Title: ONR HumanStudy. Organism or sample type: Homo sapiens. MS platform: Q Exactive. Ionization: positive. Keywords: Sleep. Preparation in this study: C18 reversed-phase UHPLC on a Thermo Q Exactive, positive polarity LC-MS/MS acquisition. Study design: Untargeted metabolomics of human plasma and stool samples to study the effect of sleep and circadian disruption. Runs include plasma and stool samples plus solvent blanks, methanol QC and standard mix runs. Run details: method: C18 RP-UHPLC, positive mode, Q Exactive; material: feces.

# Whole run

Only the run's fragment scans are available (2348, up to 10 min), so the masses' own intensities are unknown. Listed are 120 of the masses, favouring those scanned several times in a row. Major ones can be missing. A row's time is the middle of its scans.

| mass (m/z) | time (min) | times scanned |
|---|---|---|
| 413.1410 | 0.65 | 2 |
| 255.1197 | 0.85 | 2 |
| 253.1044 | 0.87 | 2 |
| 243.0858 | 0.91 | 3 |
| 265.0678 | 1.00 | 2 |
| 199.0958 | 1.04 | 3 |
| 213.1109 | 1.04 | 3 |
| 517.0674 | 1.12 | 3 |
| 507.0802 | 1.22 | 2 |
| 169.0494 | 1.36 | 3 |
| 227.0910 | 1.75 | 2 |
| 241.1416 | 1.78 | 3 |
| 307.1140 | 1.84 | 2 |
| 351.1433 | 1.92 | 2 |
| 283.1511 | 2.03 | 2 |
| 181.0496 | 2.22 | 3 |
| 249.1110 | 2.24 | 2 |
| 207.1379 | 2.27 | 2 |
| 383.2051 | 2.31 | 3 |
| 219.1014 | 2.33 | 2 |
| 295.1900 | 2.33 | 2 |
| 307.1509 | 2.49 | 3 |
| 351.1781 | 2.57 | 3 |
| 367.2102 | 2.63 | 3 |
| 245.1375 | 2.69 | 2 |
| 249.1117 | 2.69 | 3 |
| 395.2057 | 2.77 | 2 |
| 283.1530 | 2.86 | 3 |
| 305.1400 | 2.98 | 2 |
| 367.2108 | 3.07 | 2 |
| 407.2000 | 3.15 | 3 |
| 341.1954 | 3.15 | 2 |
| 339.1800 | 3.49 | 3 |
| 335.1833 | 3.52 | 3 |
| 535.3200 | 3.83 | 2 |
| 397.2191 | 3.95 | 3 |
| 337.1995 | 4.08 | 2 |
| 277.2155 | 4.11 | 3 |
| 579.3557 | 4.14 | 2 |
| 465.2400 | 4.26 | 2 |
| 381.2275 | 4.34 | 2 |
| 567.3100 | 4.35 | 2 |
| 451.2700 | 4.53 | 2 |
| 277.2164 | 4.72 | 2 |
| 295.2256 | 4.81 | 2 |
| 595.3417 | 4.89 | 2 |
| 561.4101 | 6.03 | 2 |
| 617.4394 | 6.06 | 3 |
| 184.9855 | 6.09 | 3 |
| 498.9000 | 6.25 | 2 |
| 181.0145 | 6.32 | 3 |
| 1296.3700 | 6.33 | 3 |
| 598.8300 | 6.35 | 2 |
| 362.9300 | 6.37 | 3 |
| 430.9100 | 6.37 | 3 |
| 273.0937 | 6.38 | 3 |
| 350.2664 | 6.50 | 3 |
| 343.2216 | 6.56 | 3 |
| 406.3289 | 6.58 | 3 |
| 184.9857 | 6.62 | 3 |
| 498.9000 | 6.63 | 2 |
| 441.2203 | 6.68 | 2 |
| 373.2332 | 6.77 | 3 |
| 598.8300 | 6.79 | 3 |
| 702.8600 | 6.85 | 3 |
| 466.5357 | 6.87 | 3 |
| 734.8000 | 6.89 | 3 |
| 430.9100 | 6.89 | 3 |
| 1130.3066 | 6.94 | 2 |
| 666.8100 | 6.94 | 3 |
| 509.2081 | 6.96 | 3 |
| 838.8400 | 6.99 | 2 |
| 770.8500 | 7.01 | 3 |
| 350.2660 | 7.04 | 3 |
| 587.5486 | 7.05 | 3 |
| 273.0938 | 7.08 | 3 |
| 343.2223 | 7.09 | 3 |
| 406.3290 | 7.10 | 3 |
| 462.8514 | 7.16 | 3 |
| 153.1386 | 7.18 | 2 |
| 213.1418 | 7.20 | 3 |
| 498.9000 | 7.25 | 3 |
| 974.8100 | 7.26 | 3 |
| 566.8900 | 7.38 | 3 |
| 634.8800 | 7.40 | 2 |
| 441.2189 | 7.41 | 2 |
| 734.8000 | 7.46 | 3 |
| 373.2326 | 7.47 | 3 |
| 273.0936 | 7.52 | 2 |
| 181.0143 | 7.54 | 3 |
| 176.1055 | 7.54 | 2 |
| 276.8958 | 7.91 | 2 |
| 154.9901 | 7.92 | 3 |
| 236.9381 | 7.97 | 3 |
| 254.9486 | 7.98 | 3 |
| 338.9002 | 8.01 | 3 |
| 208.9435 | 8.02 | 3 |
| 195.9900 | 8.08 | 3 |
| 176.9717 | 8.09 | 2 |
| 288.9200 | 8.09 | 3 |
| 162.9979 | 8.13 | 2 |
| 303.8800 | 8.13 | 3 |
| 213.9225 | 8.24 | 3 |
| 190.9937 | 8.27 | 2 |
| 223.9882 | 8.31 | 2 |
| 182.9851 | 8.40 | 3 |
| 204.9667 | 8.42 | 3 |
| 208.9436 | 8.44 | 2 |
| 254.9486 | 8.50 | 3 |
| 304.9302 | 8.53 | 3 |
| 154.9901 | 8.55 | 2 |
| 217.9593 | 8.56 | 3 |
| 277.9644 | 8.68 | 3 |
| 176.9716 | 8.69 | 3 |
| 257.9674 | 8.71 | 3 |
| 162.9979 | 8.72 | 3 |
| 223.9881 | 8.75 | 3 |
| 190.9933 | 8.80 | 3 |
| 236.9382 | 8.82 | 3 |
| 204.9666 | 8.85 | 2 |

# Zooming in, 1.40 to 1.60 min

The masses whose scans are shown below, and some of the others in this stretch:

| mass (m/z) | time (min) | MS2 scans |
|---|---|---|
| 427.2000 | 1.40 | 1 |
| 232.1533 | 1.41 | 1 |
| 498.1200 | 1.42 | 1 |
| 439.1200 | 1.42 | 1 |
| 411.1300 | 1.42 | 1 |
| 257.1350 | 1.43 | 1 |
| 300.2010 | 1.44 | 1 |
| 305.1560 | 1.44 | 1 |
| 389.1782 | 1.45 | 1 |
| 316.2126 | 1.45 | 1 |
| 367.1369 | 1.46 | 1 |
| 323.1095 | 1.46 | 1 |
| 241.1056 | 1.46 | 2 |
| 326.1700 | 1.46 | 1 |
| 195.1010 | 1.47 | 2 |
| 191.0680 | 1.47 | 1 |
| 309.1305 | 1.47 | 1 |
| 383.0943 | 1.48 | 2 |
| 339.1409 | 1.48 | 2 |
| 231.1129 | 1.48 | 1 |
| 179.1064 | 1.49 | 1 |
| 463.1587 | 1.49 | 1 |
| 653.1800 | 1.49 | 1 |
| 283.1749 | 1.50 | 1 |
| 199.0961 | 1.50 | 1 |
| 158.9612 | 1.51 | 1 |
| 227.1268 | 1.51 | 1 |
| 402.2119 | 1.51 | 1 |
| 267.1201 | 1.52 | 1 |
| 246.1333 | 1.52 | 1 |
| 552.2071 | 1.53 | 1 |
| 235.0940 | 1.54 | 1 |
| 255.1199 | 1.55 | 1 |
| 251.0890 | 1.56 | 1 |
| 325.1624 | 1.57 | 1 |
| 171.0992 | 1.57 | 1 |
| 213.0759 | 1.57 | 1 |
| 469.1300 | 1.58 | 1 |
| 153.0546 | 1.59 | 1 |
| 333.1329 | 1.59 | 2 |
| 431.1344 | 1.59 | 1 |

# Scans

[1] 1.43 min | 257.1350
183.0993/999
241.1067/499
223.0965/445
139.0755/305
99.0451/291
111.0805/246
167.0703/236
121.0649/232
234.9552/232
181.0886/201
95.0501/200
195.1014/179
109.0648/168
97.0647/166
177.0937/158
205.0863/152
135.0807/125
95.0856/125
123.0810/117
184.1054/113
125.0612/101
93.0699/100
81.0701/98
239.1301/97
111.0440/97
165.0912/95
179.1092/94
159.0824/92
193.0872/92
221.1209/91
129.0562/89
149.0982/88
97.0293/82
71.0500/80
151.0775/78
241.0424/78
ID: Fragments with one fitting formula: 125.0612 C7H9O2+, 81.0701 C6H9+.

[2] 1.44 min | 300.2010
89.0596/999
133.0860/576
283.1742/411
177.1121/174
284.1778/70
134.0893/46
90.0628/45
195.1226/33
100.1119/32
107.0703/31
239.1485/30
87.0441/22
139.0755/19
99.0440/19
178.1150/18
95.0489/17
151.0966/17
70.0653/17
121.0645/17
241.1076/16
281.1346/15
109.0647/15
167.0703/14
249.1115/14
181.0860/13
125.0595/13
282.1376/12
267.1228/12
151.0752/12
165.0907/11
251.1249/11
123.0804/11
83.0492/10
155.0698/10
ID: Best structure, with high confidence: Hexaethylene glycol, OCCOCCOCCOCCOCCOCCO (C12H26O7, [M+NH4]+). Class: Organooxygen compounds.
Possible structures for C12H26O7 [M+NH4]+ (probability): Hexaethylene glycol, OCCOCCOCCOCCOCCOCCO: 93%; not listed: 7%
Peak formulas, by exact mass: 89.0596 = C4H9O2+; 133.0860 = C6H13O3+; 283.1742 = C12H27O7+

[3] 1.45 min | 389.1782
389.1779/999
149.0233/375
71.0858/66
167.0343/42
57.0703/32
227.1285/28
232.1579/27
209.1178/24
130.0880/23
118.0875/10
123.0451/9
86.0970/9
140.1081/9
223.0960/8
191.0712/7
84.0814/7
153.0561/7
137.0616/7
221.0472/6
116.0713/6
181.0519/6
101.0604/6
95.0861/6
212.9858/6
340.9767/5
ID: Fragments with one fitting formula: 71.0858 C5H11+, 57.0703 C4H9+.

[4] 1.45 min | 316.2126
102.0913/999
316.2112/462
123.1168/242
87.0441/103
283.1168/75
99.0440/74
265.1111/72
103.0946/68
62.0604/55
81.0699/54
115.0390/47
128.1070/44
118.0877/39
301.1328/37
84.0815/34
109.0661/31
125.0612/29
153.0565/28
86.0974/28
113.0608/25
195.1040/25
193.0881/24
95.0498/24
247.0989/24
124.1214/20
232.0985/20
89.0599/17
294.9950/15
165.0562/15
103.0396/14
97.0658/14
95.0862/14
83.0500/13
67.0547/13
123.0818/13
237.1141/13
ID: Tentative composition C16H30NO5+.
Possible structures for C16H29NO5 [M+H]+ (probability): COC(=O)CCC(=O)OCCN1C(C)(C)CC(O)CC1(C)C: 22%; CC1(C)CC(OC(=O)CCCC(=O)O)CC(C)(C)N1CCO (in silico): 9%; C=C(CC(=O)OC)OOCCN1C(C)(C)CC(O)CC1(C)C: 6%; not listed: 63%
Peak formulas, by exact mass: 62.0604 = C2H8NO+; 81.0699 = C6H9+; 87.0441 = C4H7O2+; 99.0440 = C5H7O2+; 102.0913 = C5H12NO+; 115.0390 = C5H7O3+; 123.1168 = C9H15+; 128.1070 = C7H14NO+; 316.2112 = precursor

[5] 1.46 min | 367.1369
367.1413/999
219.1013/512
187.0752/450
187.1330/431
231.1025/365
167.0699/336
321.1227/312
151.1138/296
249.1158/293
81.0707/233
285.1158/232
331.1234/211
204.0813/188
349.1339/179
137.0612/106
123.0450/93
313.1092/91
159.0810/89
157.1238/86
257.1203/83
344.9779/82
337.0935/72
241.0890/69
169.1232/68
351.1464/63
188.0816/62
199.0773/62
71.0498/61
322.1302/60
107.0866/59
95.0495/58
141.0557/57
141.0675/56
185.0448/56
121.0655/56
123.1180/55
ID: Tentative composition C18H23O8+. This scan alone may not settle the call.
Peak formulas, by exact mass: 71.0498 = C4H7O+; 81.0707 = C6H9+; 95.0495 = C6H7O+; 107.0866 = C8H11+; 121.0655 = C8H9O+; 123.0450 = C7H7O2+; 123.1180 = C9H15+; 137.0612 = C8H9O2+; 141.0557 = C7H9O3+; 157.1238 = C9H17O2+; 159.0810 = C11H11O+; 167.0699 = C9H11O3+; 169.1232 = C10H17O2+; 185.0448 = C8H9O5+; 187.0752 = C12H11O2+; 187.1330 = C10H19O3+; 199.0773 = C13H11O2+; 219.1013 = C13H15O3+; 231.1025 = C14H15O3+; 313.1092 = C18H17O5+; 337.0935 = C16H17O8+; 367.1413 = precursor

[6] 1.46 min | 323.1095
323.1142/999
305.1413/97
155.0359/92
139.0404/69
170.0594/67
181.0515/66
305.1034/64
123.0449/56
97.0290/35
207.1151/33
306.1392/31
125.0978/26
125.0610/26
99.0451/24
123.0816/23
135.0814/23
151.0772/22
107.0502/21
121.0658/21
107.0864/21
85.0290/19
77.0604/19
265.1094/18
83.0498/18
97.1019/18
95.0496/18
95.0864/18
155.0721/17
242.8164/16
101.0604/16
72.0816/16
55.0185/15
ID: Fragments with one fitting formula: 125.0610 C7H9O2+, 107.0864 C8H11+, 97.1019 C7H13+, 95.0864 C7H11+, 85.0290 C4H5O2+, 77.0604 C3H9O2+, 72.0816 C4H10N+, 55.0185 C3H3O+.

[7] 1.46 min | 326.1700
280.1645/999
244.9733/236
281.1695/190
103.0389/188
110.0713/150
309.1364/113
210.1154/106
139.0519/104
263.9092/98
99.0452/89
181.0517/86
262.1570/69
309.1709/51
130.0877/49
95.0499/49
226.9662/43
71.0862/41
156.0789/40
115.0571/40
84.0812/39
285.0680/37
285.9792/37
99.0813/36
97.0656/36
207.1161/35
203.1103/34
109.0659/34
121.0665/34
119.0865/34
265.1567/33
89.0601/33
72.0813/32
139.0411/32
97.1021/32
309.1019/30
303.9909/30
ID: Losses from the precursor: CH2O2 to 280.1645. Fragments with one fitting formula: 103.0389 C4H7O3+. Ranked ion formulas (unconfirmed): C15H24N3O5+, score 0.50.

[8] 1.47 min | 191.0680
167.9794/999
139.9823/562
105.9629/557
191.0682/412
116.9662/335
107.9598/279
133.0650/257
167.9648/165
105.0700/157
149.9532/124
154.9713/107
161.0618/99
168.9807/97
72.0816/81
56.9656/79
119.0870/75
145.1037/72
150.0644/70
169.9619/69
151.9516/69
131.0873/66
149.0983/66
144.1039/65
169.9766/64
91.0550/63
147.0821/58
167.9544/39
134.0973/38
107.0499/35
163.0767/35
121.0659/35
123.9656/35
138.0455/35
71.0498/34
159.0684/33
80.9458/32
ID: Tentative composition C11H11O3+. The call may need more than this one scan. Much of the strong signal is not assigned to this ion.

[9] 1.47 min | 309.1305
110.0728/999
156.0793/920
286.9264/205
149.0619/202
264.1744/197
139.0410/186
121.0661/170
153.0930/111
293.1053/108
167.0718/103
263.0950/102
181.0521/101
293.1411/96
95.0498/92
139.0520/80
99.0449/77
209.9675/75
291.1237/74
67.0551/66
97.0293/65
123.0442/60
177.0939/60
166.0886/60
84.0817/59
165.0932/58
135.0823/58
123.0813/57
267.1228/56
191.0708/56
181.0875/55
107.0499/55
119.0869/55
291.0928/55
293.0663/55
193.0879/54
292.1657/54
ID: Fragments with one fitting formula: 84.0817 C5H10N+, 67.0551 C5H7+.

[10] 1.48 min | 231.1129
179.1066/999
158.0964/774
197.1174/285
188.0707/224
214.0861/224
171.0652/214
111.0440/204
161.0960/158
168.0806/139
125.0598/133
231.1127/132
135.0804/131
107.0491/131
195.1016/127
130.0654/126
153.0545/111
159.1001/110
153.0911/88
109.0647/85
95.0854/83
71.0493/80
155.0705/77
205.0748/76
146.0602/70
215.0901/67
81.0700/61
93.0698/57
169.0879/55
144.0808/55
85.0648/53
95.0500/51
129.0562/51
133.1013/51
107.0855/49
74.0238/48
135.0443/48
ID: Composition C13H15N2O2+; not identified further.
Peak formulas, by exact mass: 71.0493 = C4H7O+; 74.0238 = C2H4NO2+; 81.0700 = C6H9+; 85.0648 = C5H9O+; 93.0698 = C7H9+; 95.0500 = C6H7O+; 95.0854 = C7H11+; 107.0491 = C7H7O+; 107.0855 = C8H11+; 109.0647 = C7H9O+; 111.0440 = C6H7O2+; 125.0598 = C7H9O2+; 130.0654 = C9H8N+; 133.1013 = C10H13+; 135.0443 = C8H7O2+; 144.0808 = C10H10N+; 146.0602 = C9H8NO+; 153.0911 = C9H13O2+; 158.0964 = C11H12N+; 161.0960 = C11H13O+; 168.0806 = C12H10N+; 188.0707 = C11H10NO2+; 214.0861 = C13H12NO2+; 231.1127 = precursor

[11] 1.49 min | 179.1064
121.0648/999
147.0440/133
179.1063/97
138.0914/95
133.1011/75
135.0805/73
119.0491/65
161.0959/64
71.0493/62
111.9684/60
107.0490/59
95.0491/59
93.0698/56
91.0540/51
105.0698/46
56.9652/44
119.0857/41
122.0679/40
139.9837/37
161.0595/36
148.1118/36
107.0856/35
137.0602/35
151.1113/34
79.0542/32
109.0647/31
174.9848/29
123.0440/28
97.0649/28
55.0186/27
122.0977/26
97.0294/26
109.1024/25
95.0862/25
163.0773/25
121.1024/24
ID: Composition C11H15O2+; not identified further. Possibly formed in the source.
Peak formulas, by exact mass: 71.0493 = C4H7O+; 91.0540 = C7H7+; 93.0698 = C7H9+; 95.0491 = C6H7O+; 105.0698 = C8H9+; 107.0490 = C7H7O+; 119.0491 = C8H7O+; 119.0857 = C9H11+; 121.0648 = C8H9O+; 133.1011 = C10H13+; 161.0959 = C11H13O+; 179.1063 = precursor

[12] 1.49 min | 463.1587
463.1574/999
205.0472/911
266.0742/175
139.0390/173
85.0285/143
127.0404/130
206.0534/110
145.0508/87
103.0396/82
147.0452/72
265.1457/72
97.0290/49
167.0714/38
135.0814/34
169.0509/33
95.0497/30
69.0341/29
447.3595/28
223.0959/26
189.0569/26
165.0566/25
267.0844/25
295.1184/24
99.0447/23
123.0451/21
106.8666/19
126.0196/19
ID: Ion C21H28NaO10+, likely [M+Na]+ of C21H28O10; structure open. This scan alone may not settle the call.
Possible structures for C21H28O10 [M+Na]+ (probability): COc1cc(C(O)C(CO)Oc2c(OC)cc(C(O)C(O)CO)cc2OC)ccc1O: 17%; not listed: 83%
Peak formulas, by exact mass: 85.0285 = C4H5O2+; 97.0290 = C5H5O2+; 103.0396 = C4H7O3+; 127.0404 = C6H7O3+; 139.0390 = C7H7O3+; 145.0508 = C6H9O4+; 147.0452 = C9H7O2+; 167.0714 = C9H11O3+; 205.0472 = C9H10NaO4+; 265.1457 = C15H21O4+; 463.1574 = precursor

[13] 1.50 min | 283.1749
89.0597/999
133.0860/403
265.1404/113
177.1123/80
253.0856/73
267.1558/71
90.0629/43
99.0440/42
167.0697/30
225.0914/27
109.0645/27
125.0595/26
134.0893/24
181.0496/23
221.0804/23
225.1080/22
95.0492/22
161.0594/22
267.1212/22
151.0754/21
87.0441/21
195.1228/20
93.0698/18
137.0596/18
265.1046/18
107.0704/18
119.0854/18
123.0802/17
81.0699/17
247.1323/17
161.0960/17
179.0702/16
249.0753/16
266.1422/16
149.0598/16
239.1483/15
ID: Comes out with scan 2, and the two masses fit one molecule, C12H26O7, as [M+NH4]+ there and [M+H]+ here. Tentative: Hexaethylene glycol (C12H26O7, [M+H]+), OCCOCCOCCOCCOCCOCCO, or a close isomer.
Peak formulas, by exact mass: 87.0441 = C4H7O2+; 89.0597 = C4H9O2+; 133.0860 = C6H13O3+; 177.1123 = C8H17O4+; 195.1228 = C8H19O5+; 239.1483 = C10H23O6+

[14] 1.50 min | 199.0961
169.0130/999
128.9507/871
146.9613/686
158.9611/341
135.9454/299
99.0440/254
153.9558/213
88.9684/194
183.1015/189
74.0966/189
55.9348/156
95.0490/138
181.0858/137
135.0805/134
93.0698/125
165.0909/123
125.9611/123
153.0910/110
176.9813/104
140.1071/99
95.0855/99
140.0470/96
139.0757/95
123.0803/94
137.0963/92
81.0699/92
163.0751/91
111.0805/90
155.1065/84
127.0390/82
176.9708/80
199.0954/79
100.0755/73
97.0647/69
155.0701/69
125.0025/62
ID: Composition C10H15O4+; not identified further. This scan alone may not settle the call. Much of the strong signal is not assigned to this ion.

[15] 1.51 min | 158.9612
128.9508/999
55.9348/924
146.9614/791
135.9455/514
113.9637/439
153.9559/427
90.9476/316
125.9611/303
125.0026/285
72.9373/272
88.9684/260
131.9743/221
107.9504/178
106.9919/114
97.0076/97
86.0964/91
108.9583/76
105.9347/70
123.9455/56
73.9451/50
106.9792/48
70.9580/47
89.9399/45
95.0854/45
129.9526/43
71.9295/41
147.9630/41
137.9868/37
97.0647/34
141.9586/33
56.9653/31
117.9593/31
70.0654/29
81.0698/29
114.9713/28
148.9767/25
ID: Likely inorganic or metal-containing ion.

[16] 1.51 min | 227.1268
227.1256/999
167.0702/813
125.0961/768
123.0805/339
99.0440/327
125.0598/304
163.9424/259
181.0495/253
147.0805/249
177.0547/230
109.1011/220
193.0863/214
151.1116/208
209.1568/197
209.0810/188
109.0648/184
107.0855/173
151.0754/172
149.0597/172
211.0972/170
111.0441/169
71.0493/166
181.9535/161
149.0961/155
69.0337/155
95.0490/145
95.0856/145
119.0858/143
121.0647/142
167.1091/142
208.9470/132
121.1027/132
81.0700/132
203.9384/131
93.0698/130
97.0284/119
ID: Tentative composition C12H19O4+. This scan alone may not settle the call.
Peak formulas, by exact mass: 69.0337 = C4H5O+; 71.0493 = C4H7O+; 81.0700 = C6H9+; 93.0698 = C7H9+; 95.0490 = C6H7O+; 95.0856 = C7H11+; 97.0284 = C5H5O2+; 99.0440 = C5H7O2+; 107.0855 = C8H11+; 109.0648 = C7H9O+; 109.1011 = C8H13+; 111.0441 = C6H7O2+; 119.0858 = C9H11+; 121.0647 = C8H9O+; 125.0598 = C7H9O2+; 147.0805 = C10H11O+; 149.0597 = C9H9O2+; 149.0961 = C10H13O+; 151.0754 = C9H11O2+; 151.1116 = C10H15O+; 167.0702 = C9H11O3+; 193.0863 = C11H13O3+; 211.0972 = C11H15O4+; 227.1256 = precursor

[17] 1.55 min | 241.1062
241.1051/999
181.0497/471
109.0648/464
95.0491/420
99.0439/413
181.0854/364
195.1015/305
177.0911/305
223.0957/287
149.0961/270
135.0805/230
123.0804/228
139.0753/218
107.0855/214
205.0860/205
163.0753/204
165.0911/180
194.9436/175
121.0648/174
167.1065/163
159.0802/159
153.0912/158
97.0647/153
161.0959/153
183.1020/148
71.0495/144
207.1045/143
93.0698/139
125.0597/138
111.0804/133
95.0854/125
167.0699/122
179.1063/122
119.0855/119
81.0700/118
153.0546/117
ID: Tentative composition C12H17O5+. This scan alone may not settle the call.
Peak formulas, by exact mass: 71.0495 = C4H7O+; 81.0700 = C6H9+; 93.0698 = C7H9+; 95.0491 = C6H7O+; 95.0854 = C7H11+; 97.0647 = C6H9O+; 99.0439 = C5H7O2+; 107.0855 = C8H11+; 109.0648 = C7H9O+; 111.0804 = C7H11O+; 119.0855 = C9H11+; 121.0648 = C8H9O+; 125.0597 = C7H9O2+; 139.0753 = C8H11O2+; 149.0961 = C10H13O+; 153.0546 = C8H9O3+; 153.0912 = C9H13O2+; 159.0802 = C11H11O+; 161.0959 = C11H13O+; 163.0753 = C10H11O2+; 165.0911 = C10H13O2+; 167.0699 = C9H11O3+; 167.1065 = C10H15O2+; 177.0911 = C11H13O2+; 179.1063 = C11H15O2+; 181.0497 = C9H9O4+; 181.0854 = C10H13O3+; 183.1020 = C10H15O3+; 195.1015 = C11H15O3+; 205.0860 = C12H13O3+; 223.0957 = C12H15O4+; 241.1051 = precursor

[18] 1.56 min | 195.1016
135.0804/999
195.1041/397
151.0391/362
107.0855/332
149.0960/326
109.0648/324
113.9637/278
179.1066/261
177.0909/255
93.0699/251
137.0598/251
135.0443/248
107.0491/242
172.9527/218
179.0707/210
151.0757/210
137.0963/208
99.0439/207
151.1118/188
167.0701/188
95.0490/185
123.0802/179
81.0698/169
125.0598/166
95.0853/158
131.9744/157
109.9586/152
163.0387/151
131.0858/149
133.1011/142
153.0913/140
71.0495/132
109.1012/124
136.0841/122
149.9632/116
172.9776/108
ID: Ion C11H15O3+, likely [M+H]+ of C11H14O3; structure open.
Peak formulas, by exact mass: 71.0495 = C4H7O+; 81.0698 = C6H9+; 93.0699 = C7H9+; 95.0490 = C6H7O+; 95.0853 = C7H11+; 99.0439 = C5H7O2+; 107.0491 = C7H7O+; 107.0855 = C8H11+; 109.0648 = C7H9O+; 109.1012 = C8H13+; 125.0598 = C7H9O2+; 131.0858 = C10H11+; 133.1011 = C10H13+; 135.0443 = C8H7O2+; 137.0598 = C8H9O2+; 137.0963 = C9H13O+; 149.0960 = C10H13O+; 151.0391 = C8H7O3+; 151.0757 = C9H11O2+; 151.1118 = C10H15O+; 153.0913 = C9H13O2+; 167.0701 = C9H11O3+; 177.0909 = C11H13O2+; 179.0707 = C10H11O3+

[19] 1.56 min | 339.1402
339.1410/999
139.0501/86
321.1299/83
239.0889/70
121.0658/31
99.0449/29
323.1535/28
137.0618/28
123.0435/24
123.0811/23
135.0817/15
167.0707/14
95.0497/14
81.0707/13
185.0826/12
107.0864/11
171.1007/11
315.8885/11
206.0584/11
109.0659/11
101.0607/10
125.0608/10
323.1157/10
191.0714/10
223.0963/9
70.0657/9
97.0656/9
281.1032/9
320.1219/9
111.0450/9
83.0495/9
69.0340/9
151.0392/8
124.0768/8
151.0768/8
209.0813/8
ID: Losses from the precursor: H2O to 321.1299. Fragments with one fitting formula: 107.0864 C8H11+, 81.0707 C6H9+, 70.0657 C4H8N+. Ranked ion formulas (unconfirmed): C13H27N2O4S2+, score 0.09.

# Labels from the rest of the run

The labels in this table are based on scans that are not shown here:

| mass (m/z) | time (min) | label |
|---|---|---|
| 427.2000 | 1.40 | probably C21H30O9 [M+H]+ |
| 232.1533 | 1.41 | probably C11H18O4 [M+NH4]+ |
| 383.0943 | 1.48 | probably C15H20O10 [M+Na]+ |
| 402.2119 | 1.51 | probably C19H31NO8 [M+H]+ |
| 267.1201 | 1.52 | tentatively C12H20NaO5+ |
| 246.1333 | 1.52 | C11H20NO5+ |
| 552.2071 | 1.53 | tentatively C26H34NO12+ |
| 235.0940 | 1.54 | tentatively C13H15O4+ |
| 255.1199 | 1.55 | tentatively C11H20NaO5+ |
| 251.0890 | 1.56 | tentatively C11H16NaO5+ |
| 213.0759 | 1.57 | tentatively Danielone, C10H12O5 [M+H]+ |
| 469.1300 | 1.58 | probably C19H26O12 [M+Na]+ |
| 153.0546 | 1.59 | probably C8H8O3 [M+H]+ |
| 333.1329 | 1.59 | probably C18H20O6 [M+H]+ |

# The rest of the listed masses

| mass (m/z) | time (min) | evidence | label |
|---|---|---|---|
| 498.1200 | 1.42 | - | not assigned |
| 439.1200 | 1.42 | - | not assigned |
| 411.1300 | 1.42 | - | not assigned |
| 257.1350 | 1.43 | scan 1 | not assigned |
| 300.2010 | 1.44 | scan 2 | Hexaethylene glycol, C12H26O7 [M+NH4]+, usually a lab contaminant |
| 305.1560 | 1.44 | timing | probably [M+Na]+ of the molecule that gives 300.2010 (Hexaethylene glycol), usually a lab contaminant |
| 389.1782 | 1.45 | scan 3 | not assigned |
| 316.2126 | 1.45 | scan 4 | tentatively C16H30NO5+ |
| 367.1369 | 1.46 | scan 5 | tentatively C18H23O8+ |
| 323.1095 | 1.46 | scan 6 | not assigned |
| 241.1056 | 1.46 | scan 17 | tentatively C12H17O5+ |
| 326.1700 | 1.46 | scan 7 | not assigned |
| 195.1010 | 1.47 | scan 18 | probably C11H14O3 [M+H]+ |
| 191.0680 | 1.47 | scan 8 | tentatively C11H11O3+ (the spectrum may be mixed) |
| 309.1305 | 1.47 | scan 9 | not assigned |
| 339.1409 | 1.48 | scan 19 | not assigned |
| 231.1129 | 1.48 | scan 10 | C13H15N2O2+ |
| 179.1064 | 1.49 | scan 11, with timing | probably [M+H-2H2O]+ of the molecule that gives 232.1533 (C11H18O4) |
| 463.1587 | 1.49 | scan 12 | probably C21H28O10 [M+Na]+ |
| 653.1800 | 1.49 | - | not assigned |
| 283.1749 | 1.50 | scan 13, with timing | probably [M+H]+ of the molecule that gives 300.2010 (Hexaethylene glycol), usually a lab contaminant |
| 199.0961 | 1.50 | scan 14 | probably C10H15O4+ (the spectrum may be mixed) |
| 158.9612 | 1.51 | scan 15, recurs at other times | probably an inorganic or metal-containing ion (perhaps background, or a peak's tail) |
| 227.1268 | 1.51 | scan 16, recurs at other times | tentatively C12H19O4+ (perhaps background, or a peak's tail) |
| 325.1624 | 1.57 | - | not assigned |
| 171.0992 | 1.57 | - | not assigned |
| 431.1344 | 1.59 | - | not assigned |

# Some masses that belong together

- At 1.41 min, 2 masses probably come from one molecule, C11H18O4: 232.1533 [M+NH4]+ and 179.1064 [M+H-2H2O]+.
- At 1.44 min, 3 masses probably come from one molecule, Hexaethylene glycol (C12H26O7), usually a lab contaminant: 300.2010 [M+NH4]+, 283.1749 [M+H]+ and 305.1560 [M+Na]+.